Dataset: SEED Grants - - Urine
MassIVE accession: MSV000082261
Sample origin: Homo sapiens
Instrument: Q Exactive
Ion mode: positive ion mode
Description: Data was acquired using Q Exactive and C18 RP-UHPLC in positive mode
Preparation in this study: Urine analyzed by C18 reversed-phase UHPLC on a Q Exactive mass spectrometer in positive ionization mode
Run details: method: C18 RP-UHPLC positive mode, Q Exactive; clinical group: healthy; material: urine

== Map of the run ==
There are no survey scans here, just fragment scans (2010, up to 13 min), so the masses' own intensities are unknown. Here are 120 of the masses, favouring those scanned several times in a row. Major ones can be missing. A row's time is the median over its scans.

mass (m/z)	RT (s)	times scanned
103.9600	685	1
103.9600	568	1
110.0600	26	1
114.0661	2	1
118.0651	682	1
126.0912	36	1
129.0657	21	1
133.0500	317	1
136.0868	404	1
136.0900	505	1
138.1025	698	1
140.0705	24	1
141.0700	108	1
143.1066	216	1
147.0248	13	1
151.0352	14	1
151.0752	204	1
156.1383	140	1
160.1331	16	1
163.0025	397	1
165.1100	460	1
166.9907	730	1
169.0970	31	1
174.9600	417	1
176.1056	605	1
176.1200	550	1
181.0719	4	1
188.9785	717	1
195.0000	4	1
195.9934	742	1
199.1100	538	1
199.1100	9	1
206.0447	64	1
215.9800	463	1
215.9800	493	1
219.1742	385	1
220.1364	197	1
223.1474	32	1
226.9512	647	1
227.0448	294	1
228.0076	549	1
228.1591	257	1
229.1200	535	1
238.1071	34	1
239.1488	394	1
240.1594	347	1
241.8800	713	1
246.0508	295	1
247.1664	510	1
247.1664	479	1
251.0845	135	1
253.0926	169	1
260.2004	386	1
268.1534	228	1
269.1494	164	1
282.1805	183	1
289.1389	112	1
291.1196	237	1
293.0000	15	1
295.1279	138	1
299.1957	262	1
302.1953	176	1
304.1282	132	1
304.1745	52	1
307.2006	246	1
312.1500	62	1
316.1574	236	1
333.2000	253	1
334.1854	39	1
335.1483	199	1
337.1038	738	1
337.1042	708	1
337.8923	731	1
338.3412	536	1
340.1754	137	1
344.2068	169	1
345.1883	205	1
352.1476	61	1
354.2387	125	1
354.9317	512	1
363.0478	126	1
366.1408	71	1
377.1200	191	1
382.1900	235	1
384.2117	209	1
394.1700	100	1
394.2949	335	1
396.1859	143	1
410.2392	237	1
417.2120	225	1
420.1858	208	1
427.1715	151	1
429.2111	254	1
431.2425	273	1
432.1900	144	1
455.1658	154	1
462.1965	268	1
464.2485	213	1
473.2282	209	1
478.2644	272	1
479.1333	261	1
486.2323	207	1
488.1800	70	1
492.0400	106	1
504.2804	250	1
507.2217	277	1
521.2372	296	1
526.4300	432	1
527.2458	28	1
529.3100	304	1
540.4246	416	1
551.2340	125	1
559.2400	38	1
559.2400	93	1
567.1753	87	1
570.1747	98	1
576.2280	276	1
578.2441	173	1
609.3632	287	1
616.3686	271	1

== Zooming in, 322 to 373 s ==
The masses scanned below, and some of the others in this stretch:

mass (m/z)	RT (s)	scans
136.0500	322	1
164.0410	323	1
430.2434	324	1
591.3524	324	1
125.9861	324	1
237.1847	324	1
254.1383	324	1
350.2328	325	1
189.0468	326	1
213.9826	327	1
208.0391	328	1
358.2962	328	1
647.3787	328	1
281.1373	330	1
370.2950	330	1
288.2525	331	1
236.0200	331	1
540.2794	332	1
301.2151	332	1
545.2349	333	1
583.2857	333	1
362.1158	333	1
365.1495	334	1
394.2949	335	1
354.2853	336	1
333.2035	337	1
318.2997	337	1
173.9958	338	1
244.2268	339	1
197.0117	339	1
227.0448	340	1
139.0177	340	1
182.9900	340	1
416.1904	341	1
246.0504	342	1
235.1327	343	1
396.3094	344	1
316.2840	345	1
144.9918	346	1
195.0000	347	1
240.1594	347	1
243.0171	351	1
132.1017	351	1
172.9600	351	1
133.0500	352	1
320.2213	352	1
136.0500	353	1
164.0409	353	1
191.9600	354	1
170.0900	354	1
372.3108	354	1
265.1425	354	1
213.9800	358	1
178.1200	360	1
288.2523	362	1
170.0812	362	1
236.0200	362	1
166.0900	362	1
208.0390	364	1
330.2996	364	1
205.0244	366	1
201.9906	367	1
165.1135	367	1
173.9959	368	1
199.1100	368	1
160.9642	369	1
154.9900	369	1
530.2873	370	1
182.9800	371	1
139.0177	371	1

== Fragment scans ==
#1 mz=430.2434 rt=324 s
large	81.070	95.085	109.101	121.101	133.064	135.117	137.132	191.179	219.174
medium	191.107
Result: Ion C21H36NO8+, likely [M+NH4]+ of C21H32O8; structure open. Confidence 0.95.
Peaks: 81.070 C6H9+ | 95.085 C7H11+ | 109.101 C8H13+ | 121.101 C9H13+ | 133.064 C9H9O+ | 135.117 C10H15+ | 137.132 C10H17+ | 191.107 C12H15O2+ | 191.179 C14H23+ | 219.174 C15H23O+

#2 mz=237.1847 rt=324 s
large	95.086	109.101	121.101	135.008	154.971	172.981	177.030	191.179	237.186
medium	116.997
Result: Ion C15H25O2+, likely [M+H]+ of C15H24O2; structure open. Confidence 0.96.
Chance of each structure for C15H24O2 [M+H]+: farnesoic acid, CC(C)=CCCC(C)=CCCC(C)=CC(=O)O 26% | Sanghuanglin, C=C1CCCC(C)(C)C1CCC(C)=CC(=O)O 6% | 3,5,6,10-tetramethylundeca-2,4,9-trienoic acid, CC(C)=CCCC(C)C(C)=CC(C)=CC(=O)O 4% | something else 64%
Peaks: 95.086 C7H11+ loss of C8H14O2 | 109.101 C8H13+ loss of C7H12O2 | 121.101 C9H13+ loss of C6H12O2 | 191.179 C14H23+ loss of CH2O2 | 237.186 C15H25O2+ (precursor)

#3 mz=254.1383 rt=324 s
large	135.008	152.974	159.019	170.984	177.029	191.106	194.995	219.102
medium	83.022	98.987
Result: Likely calcium adduct ion: CaC7H24N3O4+. Confidence 0.56.

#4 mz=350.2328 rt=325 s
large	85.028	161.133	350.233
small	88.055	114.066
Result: Ion formula probably C20H32NO4+. Confidence 0.89.
Peaks: 85.028 C4H5O2+ | 161.133 C12H17+ loss of C8H15NO4 | 350.233 C20H32NO4+ (precursor)

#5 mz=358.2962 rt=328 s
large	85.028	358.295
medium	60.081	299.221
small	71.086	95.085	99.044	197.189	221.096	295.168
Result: CAR 13:0, C20H39NO4, [M+H]+; acylcarnitine by its class-specific fragments.
Peaks: 60.081 C3H10N+ | 85.028 C4H5O2+ | 99.044 C5H7O2+ | 299.221 C17H31O4+ loss of C3H9N | 358.295 C20H40NO4+ (precursor)

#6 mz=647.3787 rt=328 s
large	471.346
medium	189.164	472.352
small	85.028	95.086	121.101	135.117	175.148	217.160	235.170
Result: Ion formula probably C36H55O10+. Confidence 0.55.
Chance of each structure for C36H54O10 [M+H]+: CC1(C(=O)OC2OC(C(=O)O)C(O)C(O)C2O)CCC2(C)CCC3(C)C(=CC(=O)C4C5(C)CCC(O)C(C)(C)C5CCC43C)C2C1 34% | something else 66%
Peaks: 95.086 C7H11+ | 189.164 C14H21+ | 235.170 C15H23O2+ | 471.346 C30H47O4+ loss of C6H8O6

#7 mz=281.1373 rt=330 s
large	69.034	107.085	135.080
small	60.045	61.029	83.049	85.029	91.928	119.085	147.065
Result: The ion is C15H21O5+. Confidence 1.00.
Chance of each structure for C15H22O6 [M+H-H2O]+: Cc1ccc(C2OC(CO)C(O)C(C(O)CO)O2)cc1C 27% | Cc1ccc(C2OCC(O)C(C(O)C(O)CO)O2)cc1C 9% | Cc1ccc(C2OCC(O)C(C(O)C(O)CO)O2)c(C)c1 7% | something else 57%
Peaks: 61.029 C2H5O2+ | 69.034 C4H5O+ | 83.049 C5H7O+ loss of C10H14O4 | 85.029 C4H5O2+ loss of C11H16O3 | 107.085 C8H11+ loss of C7H10O5 | 119.085 C9H11+ loss of C6H10O5 | 135.080 C9H11O+ loss of C6H10O4 | 147.065 C6H11O4+ loss of C9H10O

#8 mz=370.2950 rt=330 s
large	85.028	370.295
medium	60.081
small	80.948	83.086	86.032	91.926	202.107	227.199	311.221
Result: CAR 14:1, C21H39NO4, [M+H]+; acylcarnitine by its class-specific fragments.
Peaks: 60.081 C3H10N+ | 85.028 C4H5O2+ | 370.295 C21H40NO4+ (precursor)

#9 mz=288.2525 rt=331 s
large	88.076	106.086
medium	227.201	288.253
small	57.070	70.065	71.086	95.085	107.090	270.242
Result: Putatively Lauryl diethanolamide (C16H33NO3, [M+H]+): CCCCCCCCCCCC(=O)N(CCO)CCO The spectrum does not place double bonds or branches. Belongs to Lipids and lipid-like molecules / Fatty Acyls.
Peaks: 57.070 C4H9+ | 70.065 C4H8N+ | 71.086 C5H11+ | 88.076 C4H10NO+ | 95.085 C7H11+ | 106.086 C4H12NO2+ loss of C12H22O | 227.201 C14H27O2+ loss of C2H7NO | 270.242 C16H32NO2+ loss of H2O | 288.253 C16H34NO3+ (precursor)

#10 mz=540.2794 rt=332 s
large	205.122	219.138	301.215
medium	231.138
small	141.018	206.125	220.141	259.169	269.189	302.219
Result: Ion C27H42NO10+, likely [M+NH4]+ of C27H38O10; structure open. Confidence 0.98. Likely class: Prenol lipids.
Peaks: 205.122 C13H17O2+ | 219.138 C14H19O2+ | 231.138 C15H19O2+ | 259.169 C17H23O2+ | 301.215 C20H29O2+

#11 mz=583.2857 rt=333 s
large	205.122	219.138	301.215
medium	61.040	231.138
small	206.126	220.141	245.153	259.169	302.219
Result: Tentative formulas, best first: C28H43N2O11+ 0.18.

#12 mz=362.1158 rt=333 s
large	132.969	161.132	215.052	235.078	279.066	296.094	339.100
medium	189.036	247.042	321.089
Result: Likely iron adduct ion: FeC18H26O4+. Confidence 0.57.

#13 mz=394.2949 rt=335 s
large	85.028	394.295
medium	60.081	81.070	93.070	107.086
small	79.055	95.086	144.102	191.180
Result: The ion is C23H40NO4+. Confidence 1.00. Likely class: Fatty Acyls.
Peaks: 60.081 C3H10N+ | 79.055 C6H7+ | 81.070 C6H9+ | 85.028 C4H5O2+ | 93.070 C7H9+ | 95.086 C7H11+ | 107.086 C8H11+ | 144.102 C7H14NO2+ | 191.180 C14H23+ | 394.295 C23H40NO4+ (precursor)

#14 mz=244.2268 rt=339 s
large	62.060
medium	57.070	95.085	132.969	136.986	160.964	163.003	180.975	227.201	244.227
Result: NAE 12:0, C14H29NO2, [M+H]+; N-acylethanolamine by its class-specific fragments.
Peaks: 57.070 C4H9+ loss of C10H21NO2 | 62.060 C2H8NO+ loss of C12H22O | 95.085 C7H11+ | 227.201 C14H27O2+ loss of NH3 | 244.227 C14H30NO2+ (precursor)

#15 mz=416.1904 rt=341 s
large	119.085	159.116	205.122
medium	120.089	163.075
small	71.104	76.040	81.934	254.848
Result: By mass alone: 159.116 C12H15+, 119.085 C9H11+, 76.040 C2H6NO2+.

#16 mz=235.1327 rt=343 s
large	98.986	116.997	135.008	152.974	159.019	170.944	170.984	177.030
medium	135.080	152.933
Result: Not annotated.

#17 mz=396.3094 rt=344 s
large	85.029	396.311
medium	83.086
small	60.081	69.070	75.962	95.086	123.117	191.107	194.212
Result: The ion is C23H42NO4+. Confidence 1.00. Likely class: Fatty Acyls.
Peaks: 60.081 C3H10N+ | 69.070 C5H9+ | 83.086 C6H11+ | 85.029 C4H5O2+ | 95.086 C7H11+ | 123.117 C9H15+ | 191.107 C12H15O2+ | 396.311 C23H42NO4+ (precursor)

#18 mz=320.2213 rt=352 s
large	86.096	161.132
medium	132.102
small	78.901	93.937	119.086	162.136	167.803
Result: Ion C19H30NO3+, likely [M+H]+ of C19H29NO3; structure open. Confidence 0.99. Likely class: Carboxylic acids and derivatives.
Chance of each structure for C19H29NO3 [M+H]+: CCC(C)C(NC(=O)C(C)c1ccc(CC(C)C)cc1)C(=O)O 7% | CC(C)Cc1ccc(C(C)C(=O)NC(CC(C)C)C(=O)O)cc1 7% | something else 86%
Peaks: 86.096 C5H12N+ | 132.102 C6H14NO2+ loss of C13H16O | 161.132 C12H17+ loss of C7H13NO3

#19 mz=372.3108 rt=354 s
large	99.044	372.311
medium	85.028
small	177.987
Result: Ion formula probably C21H42NO4+. Confidence 0.76. Likely class: Fatty Acyls. This scan alone may not settle the call.
Peaks: 85.028 C4H5O2+ | 99.044 C5H7O2+ | 372.311 C21H42NO4+ (precursor)

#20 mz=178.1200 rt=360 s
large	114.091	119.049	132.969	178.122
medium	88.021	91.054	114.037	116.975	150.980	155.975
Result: Not annotated.

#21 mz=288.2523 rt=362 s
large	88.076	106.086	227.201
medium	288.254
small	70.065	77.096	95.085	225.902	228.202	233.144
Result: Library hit: Lauryl diethanolamide; C16H33NO3; [M+H]+; CCCCCCCCCCCC(=O)N(CCO)CCO. Chain isomers are possible.
Peaks: 70.065 C4H8N+ | 88.076 C4H10NO+ | 95.085 C7H11+ | 106.086 C4H12NO2+ loss of C12H22O | 227.201 C14H27O2+ loss of C2H7NO | 288.254 C16H34NO3+ (precursor)

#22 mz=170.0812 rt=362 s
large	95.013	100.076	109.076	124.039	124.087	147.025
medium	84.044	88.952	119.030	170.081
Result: The ion is C8H12NO3+. Confidence 1.00.
Peaks: 84.044 C4H6NO+ loss of C4H6O2 | 95.013 C5H3O2+ loss of C3H9NO | 100.076 C5H10NO+ loss of C3H2O2 | 124.039 C6H6NO2+ loss of C2H6O | 170.081 C8H12NO3+ (precursor)

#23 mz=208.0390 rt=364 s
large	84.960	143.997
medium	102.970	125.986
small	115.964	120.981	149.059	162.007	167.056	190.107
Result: Likely calcium adduct ion: CaC7H10N3O2+. Confidence 0.80.

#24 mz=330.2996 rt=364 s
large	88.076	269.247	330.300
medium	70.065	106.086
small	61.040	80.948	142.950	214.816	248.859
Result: The ion is C19H40NO3+. Confidence 1.00. Likely class: Fatty Acyls.
Peaks: 70.065 C4H8N+ | 88.076 C4H10NO+ | 106.086 C4H12NO2+ | 269.247 C17H33O2+ loss of C2H7NO | 330.300 C19H40NO3+ (precursor)

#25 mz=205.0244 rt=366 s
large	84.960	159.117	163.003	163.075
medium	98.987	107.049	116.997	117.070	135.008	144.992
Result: Likely calcium adduct ion: CaC3H9N4O4+. Confidence 0.82.

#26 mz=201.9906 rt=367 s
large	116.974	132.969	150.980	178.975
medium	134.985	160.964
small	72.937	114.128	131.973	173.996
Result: Reads as inorganic or metal-containing ion. Confidence 0.80.

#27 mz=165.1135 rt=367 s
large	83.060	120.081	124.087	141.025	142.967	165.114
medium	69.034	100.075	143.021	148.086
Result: The ion is C8H13N4+.

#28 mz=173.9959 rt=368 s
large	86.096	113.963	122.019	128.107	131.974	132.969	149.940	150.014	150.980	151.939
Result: No annotation.

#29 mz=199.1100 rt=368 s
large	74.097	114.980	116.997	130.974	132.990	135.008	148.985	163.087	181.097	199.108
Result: By mass alone: 74.097 C4H12N+.

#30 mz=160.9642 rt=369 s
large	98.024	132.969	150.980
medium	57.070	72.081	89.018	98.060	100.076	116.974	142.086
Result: Precursor loses CO to 132.969, CO2 to 116.974.

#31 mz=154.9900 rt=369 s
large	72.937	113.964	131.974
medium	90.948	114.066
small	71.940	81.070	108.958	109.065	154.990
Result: Reads as inorganic or metal-containing ion. Confidence 0.80.

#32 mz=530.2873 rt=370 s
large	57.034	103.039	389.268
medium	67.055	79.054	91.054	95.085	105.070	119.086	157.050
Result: The ion is C26H45NO8P+. Confidence 0.92. Likely class: Glycerophospholipids.
Peaks: 57.034 C3H5O+ | 67.055 C5H7+ | 79.054 C6H7+ | 91.054 C7H7+ | 95.085 C7H11+ | 103.039 C4H7O3+ | 105.070 C8H9+ | 119.086 C9H11+ | 157.050 C7H9O4+ | 389.268 C24H37O4+ loss of C2H8NO4P

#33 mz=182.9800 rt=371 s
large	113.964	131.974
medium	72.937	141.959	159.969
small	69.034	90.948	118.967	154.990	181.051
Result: Reads as inorganic or metal-containing ion. Confidence 0.80.

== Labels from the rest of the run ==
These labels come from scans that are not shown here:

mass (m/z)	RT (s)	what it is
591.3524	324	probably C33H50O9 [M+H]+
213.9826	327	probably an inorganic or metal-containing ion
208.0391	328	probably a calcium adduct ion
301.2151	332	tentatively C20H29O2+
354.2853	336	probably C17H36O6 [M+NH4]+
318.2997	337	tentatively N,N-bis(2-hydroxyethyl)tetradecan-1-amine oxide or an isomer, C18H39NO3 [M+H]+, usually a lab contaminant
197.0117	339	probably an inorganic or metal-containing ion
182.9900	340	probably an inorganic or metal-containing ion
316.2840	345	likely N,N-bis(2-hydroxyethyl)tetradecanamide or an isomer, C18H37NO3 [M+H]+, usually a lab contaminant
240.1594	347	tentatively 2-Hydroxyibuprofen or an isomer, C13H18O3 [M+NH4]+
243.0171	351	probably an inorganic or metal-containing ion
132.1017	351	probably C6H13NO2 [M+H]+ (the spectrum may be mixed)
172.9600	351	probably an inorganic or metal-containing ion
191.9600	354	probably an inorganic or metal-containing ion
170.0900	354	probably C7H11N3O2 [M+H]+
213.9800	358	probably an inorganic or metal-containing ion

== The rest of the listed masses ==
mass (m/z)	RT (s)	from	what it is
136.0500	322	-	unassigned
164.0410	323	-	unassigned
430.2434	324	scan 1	probably C21H32O8 [M+NH4]+
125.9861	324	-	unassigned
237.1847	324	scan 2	probably C15H24O2 [M+H]+
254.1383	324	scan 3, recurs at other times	probably a calcium adduct ion (perhaps background, or a peak's tail)
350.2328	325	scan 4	tentatively C20H32NO4+
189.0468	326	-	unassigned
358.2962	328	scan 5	CAR 13:0, C20H39NO4 [M+H]+
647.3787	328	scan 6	tentatively C36H55O10+
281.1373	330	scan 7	C15H21O5+
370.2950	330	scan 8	CAR 14:1, C21H39NO4 [M+H]+
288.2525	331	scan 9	putatively Lauryl diethanolamide or an isomer, C16H33NO3 [M+H]+, usually a lab contaminant
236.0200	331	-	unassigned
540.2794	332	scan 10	probably C27H38O10 [M+NH4]+
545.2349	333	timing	probably [M+Na]+ of the molecule that gives 540.2794 (C27H38O10)
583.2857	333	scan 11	unassigned
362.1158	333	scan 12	probably an iron adduct ion
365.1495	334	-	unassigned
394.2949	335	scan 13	C23H40NO4+
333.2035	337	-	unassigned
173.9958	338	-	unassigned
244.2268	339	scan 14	NAE 12:0, C14H29NO2 [M+H]+
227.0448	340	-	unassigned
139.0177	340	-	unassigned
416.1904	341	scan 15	unassigned
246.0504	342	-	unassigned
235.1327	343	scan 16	unassigned
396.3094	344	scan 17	C23H42NO4+
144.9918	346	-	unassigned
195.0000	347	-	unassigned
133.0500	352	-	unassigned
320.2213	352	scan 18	probably C19H29NO3 [M+H]+
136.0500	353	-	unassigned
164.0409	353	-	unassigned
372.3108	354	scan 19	tentatively C21H42NO4+
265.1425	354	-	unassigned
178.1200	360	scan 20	unassigned
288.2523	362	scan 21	putatively Lauryl diethanolamide or an isomer, C16H33NO3 [M+H]+, usually a lab contaminant
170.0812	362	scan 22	C8H12NO3+
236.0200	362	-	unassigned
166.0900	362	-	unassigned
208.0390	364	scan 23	probably a calcium adduct ion
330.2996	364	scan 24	C19H40NO3+
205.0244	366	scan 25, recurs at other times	probably a calcium adduct ion (perhaps background, or a peak's tail)
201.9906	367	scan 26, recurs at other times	probably an inorganic or metal-containing ion (perhaps background, or a peak's tail)
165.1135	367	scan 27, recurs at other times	probably C8H13N4+ (perhaps background, or a peak's tail)
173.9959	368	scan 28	unassigned
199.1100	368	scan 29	unassigned
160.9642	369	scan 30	unassigned
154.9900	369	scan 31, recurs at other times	probably an inorganic or metal-containing ion (perhaps background, or a peak's tail)
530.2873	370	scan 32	C26H45NO8P+
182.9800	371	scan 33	probably an inorganic or metal-containing ion
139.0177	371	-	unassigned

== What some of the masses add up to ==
- At 332 s, 2 masses probably come from one molecule, C27H38O10: 540.2794 [M+NH4]+ and 545.2349 [M+Na]+.